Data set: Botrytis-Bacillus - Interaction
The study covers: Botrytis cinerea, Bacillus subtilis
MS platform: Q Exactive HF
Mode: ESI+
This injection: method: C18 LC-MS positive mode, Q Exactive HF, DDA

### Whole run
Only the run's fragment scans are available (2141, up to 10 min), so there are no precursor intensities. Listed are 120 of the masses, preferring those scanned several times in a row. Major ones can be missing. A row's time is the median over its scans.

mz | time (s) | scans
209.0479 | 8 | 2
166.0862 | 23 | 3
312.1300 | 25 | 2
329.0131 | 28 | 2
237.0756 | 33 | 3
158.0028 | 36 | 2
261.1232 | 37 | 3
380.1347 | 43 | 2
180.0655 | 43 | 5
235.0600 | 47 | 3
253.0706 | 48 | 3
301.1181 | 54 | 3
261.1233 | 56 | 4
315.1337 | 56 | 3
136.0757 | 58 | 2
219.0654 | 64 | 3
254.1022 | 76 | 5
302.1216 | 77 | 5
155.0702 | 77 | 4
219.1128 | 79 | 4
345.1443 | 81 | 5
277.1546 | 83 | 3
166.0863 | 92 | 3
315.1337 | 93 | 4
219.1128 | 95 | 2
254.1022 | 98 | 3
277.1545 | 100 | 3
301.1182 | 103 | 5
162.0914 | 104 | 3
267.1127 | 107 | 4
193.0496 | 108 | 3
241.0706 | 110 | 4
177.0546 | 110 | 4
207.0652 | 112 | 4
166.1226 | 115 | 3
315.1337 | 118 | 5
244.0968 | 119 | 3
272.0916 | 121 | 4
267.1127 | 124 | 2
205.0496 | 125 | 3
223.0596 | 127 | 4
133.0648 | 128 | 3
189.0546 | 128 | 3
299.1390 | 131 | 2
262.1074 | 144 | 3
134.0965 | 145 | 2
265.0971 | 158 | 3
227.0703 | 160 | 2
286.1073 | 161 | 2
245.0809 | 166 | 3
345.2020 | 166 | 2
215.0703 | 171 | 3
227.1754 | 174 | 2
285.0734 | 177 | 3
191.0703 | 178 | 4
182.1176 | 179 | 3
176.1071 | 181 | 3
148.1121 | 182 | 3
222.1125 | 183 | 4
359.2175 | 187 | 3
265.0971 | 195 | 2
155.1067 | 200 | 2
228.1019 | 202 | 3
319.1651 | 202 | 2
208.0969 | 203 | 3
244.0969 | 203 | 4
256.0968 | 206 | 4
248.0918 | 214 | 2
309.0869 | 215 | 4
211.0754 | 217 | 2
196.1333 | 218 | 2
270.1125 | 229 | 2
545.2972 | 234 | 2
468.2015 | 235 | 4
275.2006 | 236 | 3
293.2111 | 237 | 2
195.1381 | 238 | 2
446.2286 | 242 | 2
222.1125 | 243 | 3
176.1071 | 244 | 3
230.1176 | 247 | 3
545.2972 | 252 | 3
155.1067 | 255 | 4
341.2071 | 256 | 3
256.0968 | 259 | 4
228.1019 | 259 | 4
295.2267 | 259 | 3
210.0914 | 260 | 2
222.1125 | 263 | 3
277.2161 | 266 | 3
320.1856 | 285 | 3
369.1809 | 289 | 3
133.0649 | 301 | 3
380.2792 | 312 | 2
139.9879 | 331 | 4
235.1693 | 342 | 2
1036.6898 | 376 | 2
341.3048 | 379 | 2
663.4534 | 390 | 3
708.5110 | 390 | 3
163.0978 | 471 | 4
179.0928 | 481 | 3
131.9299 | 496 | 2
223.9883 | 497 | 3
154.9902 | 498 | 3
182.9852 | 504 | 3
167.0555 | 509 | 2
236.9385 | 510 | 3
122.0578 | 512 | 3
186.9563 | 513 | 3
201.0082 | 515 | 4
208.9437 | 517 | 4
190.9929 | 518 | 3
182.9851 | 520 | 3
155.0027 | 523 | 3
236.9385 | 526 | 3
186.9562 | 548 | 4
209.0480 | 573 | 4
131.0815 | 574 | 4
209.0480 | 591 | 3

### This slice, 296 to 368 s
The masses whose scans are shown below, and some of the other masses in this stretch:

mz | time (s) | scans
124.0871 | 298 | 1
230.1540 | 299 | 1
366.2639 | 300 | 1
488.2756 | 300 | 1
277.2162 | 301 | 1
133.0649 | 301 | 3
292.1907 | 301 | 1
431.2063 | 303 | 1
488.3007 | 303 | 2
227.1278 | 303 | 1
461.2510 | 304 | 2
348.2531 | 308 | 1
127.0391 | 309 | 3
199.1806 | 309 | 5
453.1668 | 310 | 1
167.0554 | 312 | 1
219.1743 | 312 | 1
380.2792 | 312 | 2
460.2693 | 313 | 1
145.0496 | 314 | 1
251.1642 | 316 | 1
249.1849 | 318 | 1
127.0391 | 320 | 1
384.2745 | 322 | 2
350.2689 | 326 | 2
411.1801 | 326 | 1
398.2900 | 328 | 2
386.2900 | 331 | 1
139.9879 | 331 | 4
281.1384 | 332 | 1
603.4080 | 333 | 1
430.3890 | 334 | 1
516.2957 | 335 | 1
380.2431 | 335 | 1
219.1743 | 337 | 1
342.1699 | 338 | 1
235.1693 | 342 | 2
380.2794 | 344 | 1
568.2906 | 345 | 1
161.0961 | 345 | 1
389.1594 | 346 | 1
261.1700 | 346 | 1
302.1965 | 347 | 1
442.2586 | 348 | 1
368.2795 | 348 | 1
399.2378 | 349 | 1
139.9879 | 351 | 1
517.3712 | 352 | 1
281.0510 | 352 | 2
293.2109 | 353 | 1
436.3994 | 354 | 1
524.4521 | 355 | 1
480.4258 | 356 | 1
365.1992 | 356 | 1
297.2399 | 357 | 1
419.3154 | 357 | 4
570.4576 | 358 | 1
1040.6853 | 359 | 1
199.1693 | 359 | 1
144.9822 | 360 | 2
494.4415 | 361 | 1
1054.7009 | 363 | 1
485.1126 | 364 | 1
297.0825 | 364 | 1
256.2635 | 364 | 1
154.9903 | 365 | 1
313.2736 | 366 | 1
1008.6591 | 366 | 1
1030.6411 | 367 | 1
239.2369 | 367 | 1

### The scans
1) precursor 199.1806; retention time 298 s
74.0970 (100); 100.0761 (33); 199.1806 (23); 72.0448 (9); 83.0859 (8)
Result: Likely formula C11H22N2O ([M+H]+, ion C11H23N2O+). Class: Organic carbonic acids and derivatives.
Assigned peaks: 199.1806: C11H23N2O+ precursor | 100.0761: C5H10NO+ | 83.0859: C6H11+ | 74.0970: C4H12N+ | 72.0448: C3H6NO+
Ranked candidates for C11H22N2O [M+H]+: 3-cyclohexyl-1,1-diethylurea, CCN(CC)C(=O)NC1CCCCC1: 20% | something else: 80%

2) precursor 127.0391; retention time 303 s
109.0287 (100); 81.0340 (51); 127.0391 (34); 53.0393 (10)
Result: Composition C6H7O3+; not identified further.
Assigned peaks: 127.0391: C6H7O3+ precursor | 109.0287: C6H5O2+ | 81.0340: C5H5O+ | 53.0393: C4H5+

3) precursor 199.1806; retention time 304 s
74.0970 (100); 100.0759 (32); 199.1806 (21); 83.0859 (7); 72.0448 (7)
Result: Likely formula C11H22N2O ([M+H]+, ion C11H23N2O+). Class: Organic carbonic acids and derivatives.
Assigned peaks: 199.1806: C11H23N2O+ precursor | 100.0759: C5H10NO+ | 83.0859: C6H11+ | 74.0970: C4H12N+ | 72.0448: C3H6NO+
Ranked candidates for C11H22N2O [M+H]+: 3-cyclohexyl-1,1-diethylurea, CCN(CC)C(=O)NC1CCCCC1: 20% | something else: 80%

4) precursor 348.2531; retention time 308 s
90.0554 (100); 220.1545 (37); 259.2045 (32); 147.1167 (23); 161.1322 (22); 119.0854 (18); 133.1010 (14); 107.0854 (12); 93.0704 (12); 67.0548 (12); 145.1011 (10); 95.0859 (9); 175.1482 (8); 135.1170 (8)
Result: Composition C21H34NO3+; not identified further. Class: Carboxylic acids and derivatives.
Assigned peaks: 175.1482: C13H19+ | 161.1322: C12H17+ | 147.1167: C11H15+ | 145.1011: C11H13+ | 135.1170: C10H15+ | 133.1010: C10H13+ | 119.0854: C9H11+ | 107.0854: C8H11+ | 95.0859: C7H11+ | 93.0704: C7H9+ | 90.0554: C3H8NO2+ | 67.0548: C5H7+

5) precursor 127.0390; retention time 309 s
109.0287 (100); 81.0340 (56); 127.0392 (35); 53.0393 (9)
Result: Composition C6H7O3+; not identified further.
Assigned peaks: 127.0392: C6H7O3+ precursor | 109.0287: C6H5O2+ | 81.0340: C5H5O+ | 53.0393: C4H5+

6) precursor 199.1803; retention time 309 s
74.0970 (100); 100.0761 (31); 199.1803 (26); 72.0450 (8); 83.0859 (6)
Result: Likely formula C11H22N2O ([M+H]+, ion C11H23N2O+). Class: Organic carbonic acids and derivatives.
Assigned peaks: 199.1803: C11H23N2O+ precursor | 100.0761: C5H10NO+ | 83.0859: C6H11+ | 74.0970: C4H12N+ | 72.0450: C3H6NO+
Ranked candidates for C11H22N2O [M+H]+: 3-cyclohexyl-1,1-diethylurea, CCN(CC)C(=O)NC1CCCCC1: 20% | something else: 80%

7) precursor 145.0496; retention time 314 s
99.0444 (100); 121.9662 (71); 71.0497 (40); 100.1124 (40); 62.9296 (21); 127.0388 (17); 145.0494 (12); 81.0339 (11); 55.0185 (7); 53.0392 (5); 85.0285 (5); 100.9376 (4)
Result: Composition C6H9O4+; not identified further. May be an in-source fragment.
Assigned peaks: 145.0494: C6H9O4+ precursor | 127.0388: C6H7O3+ | 99.0444: C5H7O2+ | 85.0285: C4H5O2+ | 81.0339: C5H5O+ | 71.0497: C4H7O+ | 55.0185: C3H3O+ | 53.0392: C4H5+

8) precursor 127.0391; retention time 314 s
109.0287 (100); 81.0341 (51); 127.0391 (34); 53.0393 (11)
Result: Composition C6H7O3+; not identified further.
Assigned peaks: 127.0391: C6H7O3+ precursor | 109.0287: C6H5O2+ | 81.0341: C5H5O+ | 53.0393: C4H5+

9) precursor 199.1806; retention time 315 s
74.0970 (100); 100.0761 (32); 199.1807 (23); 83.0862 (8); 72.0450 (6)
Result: Likely formula C11H22N2O ([M+H]+, ion C11H23N2O+). Class: Organic carbonic acids and derivatives.
Assigned peaks: 199.1807: C11H23N2O+ precursor | 100.0761: C5H10NO+ | 83.0862: C6H11+ | 74.0970: C4H12N+ | 72.0450: C3H6NO+
Ranked candidates for C11H22N2O [M+H]+: 3-cyclohexyl-1,1-diethylurea, CCN(CC)C(=O)NC1CCCCC1: 20% | something else: 80%

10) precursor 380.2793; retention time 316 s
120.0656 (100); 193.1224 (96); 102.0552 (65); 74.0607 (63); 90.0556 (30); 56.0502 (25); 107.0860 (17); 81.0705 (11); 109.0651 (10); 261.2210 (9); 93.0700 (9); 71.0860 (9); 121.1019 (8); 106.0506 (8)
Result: Likely formula C22H37NO4 ([M+H]+, ion C22H38NO4+). Class: Carboxylic acids and derivatives.
Assigned peaks: 261.2210: C18H29O+ | 193.1224: C12H17O2+ | 121.1019: C9H13+ | 120.0656: C4H10NO3+ | 109.0651: C7H9O+ | 107.0860: C8H11+ | 106.0506: C3H8NO3+ | 102.0552: C4H8NO2+ | 93.0700: C7H9+ | 90.0556: C3H8NO2+ | 81.0705: C6H9+ | 74.0607: C3H8NO+ | 71.0860: C5H11+ | 56.0502: C3H6N+

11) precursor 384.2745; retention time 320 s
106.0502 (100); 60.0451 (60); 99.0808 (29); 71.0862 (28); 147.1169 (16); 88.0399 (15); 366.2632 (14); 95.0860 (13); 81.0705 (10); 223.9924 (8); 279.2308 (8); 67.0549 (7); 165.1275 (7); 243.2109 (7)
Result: Likely formula C21H37NO5 ([M+H]+, ion C21H38NO5+). Class: Carboxylic acids and derivatives.
Assigned peaks: 243.2109: C18H27+ | 165.1275: C11H17O+ | 147.1169: C11H15+ | 106.0502: C3H8NO3+ | 99.0808: C6H11O+ | 95.0860: C7H11+ | 88.0399: C3H6NO2+ | 81.0705: C6H9+ | 71.0862: C5H11+ | 67.0549: C5H7+ | 60.0451: C2H6NO+

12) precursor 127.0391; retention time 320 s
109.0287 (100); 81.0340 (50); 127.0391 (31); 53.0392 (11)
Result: Composition C6H7O3+; not identified further.
Assigned peaks: 127.0391: C6H7O3+ precursor | 109.0287: C6H5O2+ | 81.0340: C5H5O+ | 53.0392: C4H5+

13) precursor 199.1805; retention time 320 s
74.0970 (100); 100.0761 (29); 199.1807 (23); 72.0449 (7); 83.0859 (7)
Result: Likely formula C11H22N2O ([M+H]+, ion C11H23N2O+). Class: Organic carbonic acids and derivatives.
Assigned peaks: 199.1807: C11H23N2O+ precursor | 100.0761: C5H10NO+ | 83.0859: C6H11+ | 74.0970: C4H12N+ | 72.0449: C3H6NO+
Ranked candidates for C11H22N2O [M+H]+: 3-cyclohexyl-1,1-diethylurea, CCN(CC)C(=O)NC1CCCCC1: 20% | something else: 80%

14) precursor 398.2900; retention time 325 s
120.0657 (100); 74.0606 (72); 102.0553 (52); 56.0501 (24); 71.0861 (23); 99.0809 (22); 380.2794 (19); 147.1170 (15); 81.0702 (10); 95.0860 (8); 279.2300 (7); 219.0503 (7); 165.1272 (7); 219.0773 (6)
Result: Level 3: related to the [M+H-H2O]+ ion of 3-hydroxyhexadecanoyl threonine, CCCCCCCCCCCCCC(O)CC(=O)NC(C(=O)O)C(C)O, with +C2H2O (+42.0106 Da). (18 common, 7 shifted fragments) That gives C22H40NO5+. The formula is firmer than the structure.
Assigned peaks: 380.2794: C22H38NO4+ | 165.1272: C11H17O+ | 120.0657: C4H10NO3+ | 102.0553: C4H8NO2+ | 99.0809: C6H11O+ | 95.0860: C7H11+ | 81.0702: C6H9+ | 74.0606: C3H8NO+ | 71.0861: C5H11+ | 56.0501: C3H6N+

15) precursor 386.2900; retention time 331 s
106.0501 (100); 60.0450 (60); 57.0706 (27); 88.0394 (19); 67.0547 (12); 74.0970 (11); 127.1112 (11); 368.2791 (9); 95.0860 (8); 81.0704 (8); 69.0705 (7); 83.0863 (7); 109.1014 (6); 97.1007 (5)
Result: Likely formula C21H39NO5 ([M+H]+, ion C21H40NO5+). Class: Carboxylic acids and derivatives.
Assigned peaks: 127.1112: C8H15O+ | 109.1014: C8H13+ | 106.0501: C3H8NO3+ | 97.1007: C7H13+ | 95.0860: C7H11+ | 88.0394: C3H6NO2+ | 83.0863: C6H11+ | 81.0704: C6H9+ | 74.0970: C4H12N+ | 69.0705: C5H9+ | 67.0547: C5H7+ | 60.0450: C2H6NO+ | 57.0706: C4H9+

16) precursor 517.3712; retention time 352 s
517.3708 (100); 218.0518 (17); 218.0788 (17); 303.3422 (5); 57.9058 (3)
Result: Composition C26H54NaO8+; not identified further. Another ion of the same compound would help confirm this.

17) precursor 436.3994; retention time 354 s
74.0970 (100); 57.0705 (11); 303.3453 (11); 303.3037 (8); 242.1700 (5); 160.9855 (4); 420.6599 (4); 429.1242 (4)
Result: Small ions: 74.0970 C4H12N+, 57.0705 C4H9+. No formula scored well. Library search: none.

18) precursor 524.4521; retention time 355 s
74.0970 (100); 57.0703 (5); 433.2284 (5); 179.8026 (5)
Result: Composition C28H62NO7+; not identified further. This scan alone may not settle the call.
Assigned peaks: 57.0703: C4H9+

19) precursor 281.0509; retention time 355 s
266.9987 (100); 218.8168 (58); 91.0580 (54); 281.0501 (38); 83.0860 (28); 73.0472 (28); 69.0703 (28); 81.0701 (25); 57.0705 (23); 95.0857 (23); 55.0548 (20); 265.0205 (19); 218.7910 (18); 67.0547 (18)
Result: Reads as siloxane background ion.

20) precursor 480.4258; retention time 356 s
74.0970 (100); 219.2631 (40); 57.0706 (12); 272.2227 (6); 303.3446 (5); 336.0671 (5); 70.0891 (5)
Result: Tentative composition C26H58NO6+. Class: Organooxygen compounds. This scan alone may not settle the call.
Assigned peaks: 57.0706: C4H9+

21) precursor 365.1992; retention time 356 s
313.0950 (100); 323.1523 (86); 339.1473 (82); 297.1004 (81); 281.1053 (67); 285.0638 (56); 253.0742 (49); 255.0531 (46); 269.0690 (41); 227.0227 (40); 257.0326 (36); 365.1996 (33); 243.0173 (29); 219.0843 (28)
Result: Probably not a sample metabolite as such: iron adduct ion, FeC16H37O5+.

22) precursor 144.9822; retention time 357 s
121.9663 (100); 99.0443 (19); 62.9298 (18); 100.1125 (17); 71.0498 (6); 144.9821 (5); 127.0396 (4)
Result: Reads as inorganic or metal-containing ion.

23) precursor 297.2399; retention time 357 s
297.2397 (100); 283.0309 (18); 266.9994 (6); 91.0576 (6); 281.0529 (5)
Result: Reads as siloxane background ion. This scan alone may not settle the call.

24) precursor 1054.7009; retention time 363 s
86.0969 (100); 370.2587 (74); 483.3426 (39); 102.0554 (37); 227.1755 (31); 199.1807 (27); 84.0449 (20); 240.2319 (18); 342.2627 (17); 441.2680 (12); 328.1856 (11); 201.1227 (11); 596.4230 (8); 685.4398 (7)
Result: Tentatively CCC(C)CCCCCCCCC(O)CC(=O)NC(CCC(=O)O)C(=O)NC(CC(C)C)C(=O)NC(CC(C)C)C(=O)NC(C(=O)NC(CC(=O)O)C(=O)NC(CC(C)C)C(=O)NC(CC(C)C)C(=O)O)C(C)C or a related isomer (C53H95N7O14, [M+H]+). Class: Carboxylic acids and derivatives.
Assigned peaks: 596.4230: C27H58N5O9+ | 441.2680: C16H37N6O8+ | 370.2587: C20H36NO5+ | 342.2627: C15H32N7O2+ | 240.2319: C15H30NO+ | 227.1755: C12H23N2O2+ | 199.1807: C11H23N2O+ | 102.0554: C4H8NO2+ | 86.0969: C5H12N+ | 84.0449: C4H6NO+
Ranked candidates for C53H95N7O14 [M+H]+: CCC(C)CCCCCCCCC(O)CC(=O)NC(CCC(=O)O)C(=O)NC(CC(C)C)C(=O)NC(CC(C)C)C(=O)NC(C(=O)NC(CC(=O)O)C(=O)NC(CC(C)C)C(=O)NC(CC(C)C)C(=O)O)C(C)C: 19% | CC(C)CCCCCCCCCC(O)CC(=O)NC(CCC(=O)O)C(=O)NC(CC(C)C)C(=O)NC(CC(C)C)C(=O)NC(C(=O)NC(CC(=O)O)C(=O)NC(CC(C)C)C(=O)NC(CC(C)C)C(=O)O)C(C)C: 12% | Gageostatin B, CCC(C)CC(C)CCCCCC(O)CC(=O)NC(CCC(=O)O)C(=O)NC(CC(C)C)C(=O)NC(CC(C)C)C(=O)NC(C(=O)NC(CC(=O)O)C(=O)NC(CC(C)C)C(=O)NC(CC(C)C)C(=O)O)C(C)C: 5% | something else: 64%

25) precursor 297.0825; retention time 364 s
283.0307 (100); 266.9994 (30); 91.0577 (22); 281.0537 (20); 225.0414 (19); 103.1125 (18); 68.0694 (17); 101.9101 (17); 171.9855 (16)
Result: Probably not a sample metabolite as such: iron adduct ion, FeC10H25O4S+.

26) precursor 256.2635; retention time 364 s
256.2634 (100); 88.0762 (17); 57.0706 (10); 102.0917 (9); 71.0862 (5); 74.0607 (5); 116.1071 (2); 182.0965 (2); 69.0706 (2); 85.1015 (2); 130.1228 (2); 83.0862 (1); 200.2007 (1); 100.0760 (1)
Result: Likely Palmitamide, CCCCCCCCCCCCCCCC(N)=O or a close isomer (C16H33NO, [M+H]+). Class: Fatty Acyls.
Assigned peaks: 256.2634: C16H34NO+ precursor | 200.2007: C12H26NO+ | 130.1228: C7H16NO+ | 116.1071: C6H14NO+ | 102.0917: C5H12NO+ | 100.0760: C5H10NO+ | 88.0762: C4H10NO+ | 85.1015: C6H13+ | 83.0862: C6H11+ | 74.0607: C3H8NO+ | 71.0862: C5H11+ | 69.0706: C5H9+ | 57.0706: C4H9+

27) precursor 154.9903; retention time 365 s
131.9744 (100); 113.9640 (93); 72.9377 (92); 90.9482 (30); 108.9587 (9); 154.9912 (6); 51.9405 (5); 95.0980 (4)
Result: Reads as inorganic or metal-containing ion.

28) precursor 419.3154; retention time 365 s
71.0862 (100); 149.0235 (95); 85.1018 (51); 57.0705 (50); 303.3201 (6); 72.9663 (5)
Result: Likely formula C26H42O4 ([M+H]+, ion C26H43O4+). Class: Benzene and substituted derivatives.
Assigned peaks: 149.0235: C8H5O3+ | 85.1018: C6H13+ | 71.0862: C5H11+ | 57.0705: C4H9+

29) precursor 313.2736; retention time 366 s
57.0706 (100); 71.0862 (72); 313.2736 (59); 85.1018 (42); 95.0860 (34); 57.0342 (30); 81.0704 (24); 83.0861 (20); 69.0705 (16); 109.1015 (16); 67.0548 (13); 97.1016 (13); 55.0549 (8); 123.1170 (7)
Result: Probably MG 16:0, C19H38O4, as [M+H-H2O]+.
Assigned peaks: 313.2736: C19H37O3+ precursor | 123.1170: C9H15+ | 109.1015: C8H13+ | 97.1016: C7H13+ | 95.0860: C7H11+ | 85.1018: C6H13+ | 83.0861: C6H11+ | 81.0704: C6H9+ | 71.0862: C5H11+ | 69.0705: C5H9+ | 67.0548: C5H7+ | 57.0706: C4H9+ | 57.0342: C3H5O+ | 55.0549: C4H7+

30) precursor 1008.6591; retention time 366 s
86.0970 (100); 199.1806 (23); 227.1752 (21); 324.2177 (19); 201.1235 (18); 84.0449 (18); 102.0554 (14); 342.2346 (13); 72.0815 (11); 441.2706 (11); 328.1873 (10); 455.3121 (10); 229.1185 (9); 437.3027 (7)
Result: Likely formula C51H89N7O13 ([M+H]+, ion C51H90N7O13+). Class: Peptidomimetics.
Assigned peaks: 455.3121: C24H43N2O6+ | 342.2346: C12H32N5O6+ | 328.1873: C15H26N3O5+ | 324.2177: C18H30NO4+ | 229.1185: C10H17N2O4+ | 227.1752: C12H23N2O2+ | 201.1235: C9H17N2O3+ | 199.1806: C11H23N2O+ | 102.0554: C4H8NO2+ | 86.0970: C5H12N+ | 84.0449: C4H6NO+ | 72.0815: C4H10N+

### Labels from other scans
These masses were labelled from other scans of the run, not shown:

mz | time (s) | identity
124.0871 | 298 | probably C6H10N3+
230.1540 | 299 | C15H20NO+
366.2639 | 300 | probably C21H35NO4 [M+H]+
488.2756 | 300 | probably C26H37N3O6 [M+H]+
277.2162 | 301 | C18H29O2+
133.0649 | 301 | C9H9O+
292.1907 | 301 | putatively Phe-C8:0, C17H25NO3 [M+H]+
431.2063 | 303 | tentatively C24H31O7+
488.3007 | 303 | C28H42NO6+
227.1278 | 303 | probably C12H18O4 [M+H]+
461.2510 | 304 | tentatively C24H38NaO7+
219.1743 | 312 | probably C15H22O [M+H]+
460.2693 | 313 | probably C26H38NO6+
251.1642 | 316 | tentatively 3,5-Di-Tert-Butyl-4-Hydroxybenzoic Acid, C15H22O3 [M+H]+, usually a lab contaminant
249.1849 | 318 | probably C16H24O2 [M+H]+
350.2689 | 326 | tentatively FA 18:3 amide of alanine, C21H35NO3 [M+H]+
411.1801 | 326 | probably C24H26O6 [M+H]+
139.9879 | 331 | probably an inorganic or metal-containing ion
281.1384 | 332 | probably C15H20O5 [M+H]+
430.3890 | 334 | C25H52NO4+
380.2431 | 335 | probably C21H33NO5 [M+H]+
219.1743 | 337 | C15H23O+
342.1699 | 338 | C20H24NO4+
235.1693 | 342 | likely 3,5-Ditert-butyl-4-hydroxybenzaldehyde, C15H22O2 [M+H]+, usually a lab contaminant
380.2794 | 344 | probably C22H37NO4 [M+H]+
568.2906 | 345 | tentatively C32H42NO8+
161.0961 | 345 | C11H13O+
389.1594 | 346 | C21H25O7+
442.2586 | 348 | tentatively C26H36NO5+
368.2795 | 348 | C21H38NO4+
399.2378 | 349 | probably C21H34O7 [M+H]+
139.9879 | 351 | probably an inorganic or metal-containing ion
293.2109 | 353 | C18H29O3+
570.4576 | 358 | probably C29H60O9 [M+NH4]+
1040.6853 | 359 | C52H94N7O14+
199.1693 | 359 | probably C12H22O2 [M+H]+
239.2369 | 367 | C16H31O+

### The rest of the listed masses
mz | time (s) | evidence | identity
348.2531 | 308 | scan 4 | C21H34NO3+
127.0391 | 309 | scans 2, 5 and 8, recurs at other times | C6H7O3+ (perhaps background, or a peak's tail)
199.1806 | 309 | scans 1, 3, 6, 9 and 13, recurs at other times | probably C11H22N2O [M+H]+ (perhaps background, or a peak's tail)
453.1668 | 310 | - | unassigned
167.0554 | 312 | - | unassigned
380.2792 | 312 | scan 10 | probably C22H37NO4 [M+H]+
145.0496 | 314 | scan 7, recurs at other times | C6H9O4+ (perhaps background, or a peak's tail)
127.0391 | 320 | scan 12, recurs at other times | C6H7O3+ (perhaps background, or a peak's tail)
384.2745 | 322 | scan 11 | probably C21H37NO5 [M+H]+
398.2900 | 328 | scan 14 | C22H40NO5+
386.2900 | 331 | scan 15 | probably C21H39NO5 [M+H]+
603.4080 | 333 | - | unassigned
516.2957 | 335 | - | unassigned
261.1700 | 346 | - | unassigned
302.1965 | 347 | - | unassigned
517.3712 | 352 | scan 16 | probably C26H54NaO8+
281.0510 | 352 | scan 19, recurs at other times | probably a siloxane background ion (perhaps background, or a peak's tail)
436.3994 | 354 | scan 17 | unassigned
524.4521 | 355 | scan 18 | probably C28H62NO7+
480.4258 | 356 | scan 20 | tentatively C26H58NO6+
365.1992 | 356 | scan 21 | probably an iron adduct ion
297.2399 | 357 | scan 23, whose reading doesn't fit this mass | unassigned
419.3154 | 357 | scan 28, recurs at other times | probably C26H42O4 [M+H]+ (perhaps background, or a peak's tail)
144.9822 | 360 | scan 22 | probably an inorganic or metal-containing ion
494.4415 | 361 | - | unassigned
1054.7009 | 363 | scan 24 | tentatively CCC(C)CCCCCCCCC(O)CC(=O)NC(CCC(=O)O)C(=O)NC(CC(C)C)C(=O)NC(CC(C)C)C(=O)NC(C(=O)NC(CC(=O)O)C(=O)NC(CC(C)C)C(=O)NC(CC(C)C)C(=O)O)C(C)C or an isomer, C53H95N7O14 [M+H]+
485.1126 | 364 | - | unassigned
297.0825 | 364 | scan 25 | probably an iron adduct ion
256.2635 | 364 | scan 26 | likely Palmitamide or an isomer, C16H33NO [M+H]+, usually a lab contaminant
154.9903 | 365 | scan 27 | probably an inorganic or metal-containing ion
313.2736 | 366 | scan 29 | likely MG 16:0, C19H38O4 [M+H-H2O]+
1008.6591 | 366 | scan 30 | probably C51H89N7O13 [M+H]+
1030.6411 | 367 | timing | probably [M+Na]+ of the molecule that gives 1008.6591 (C51H89N7O13)

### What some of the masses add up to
- At 366 s, 2 masses probably come from one molecule, C51H89N7O13: 1008.6591 [M+H]+ and 1030.6411 [M+Na]+.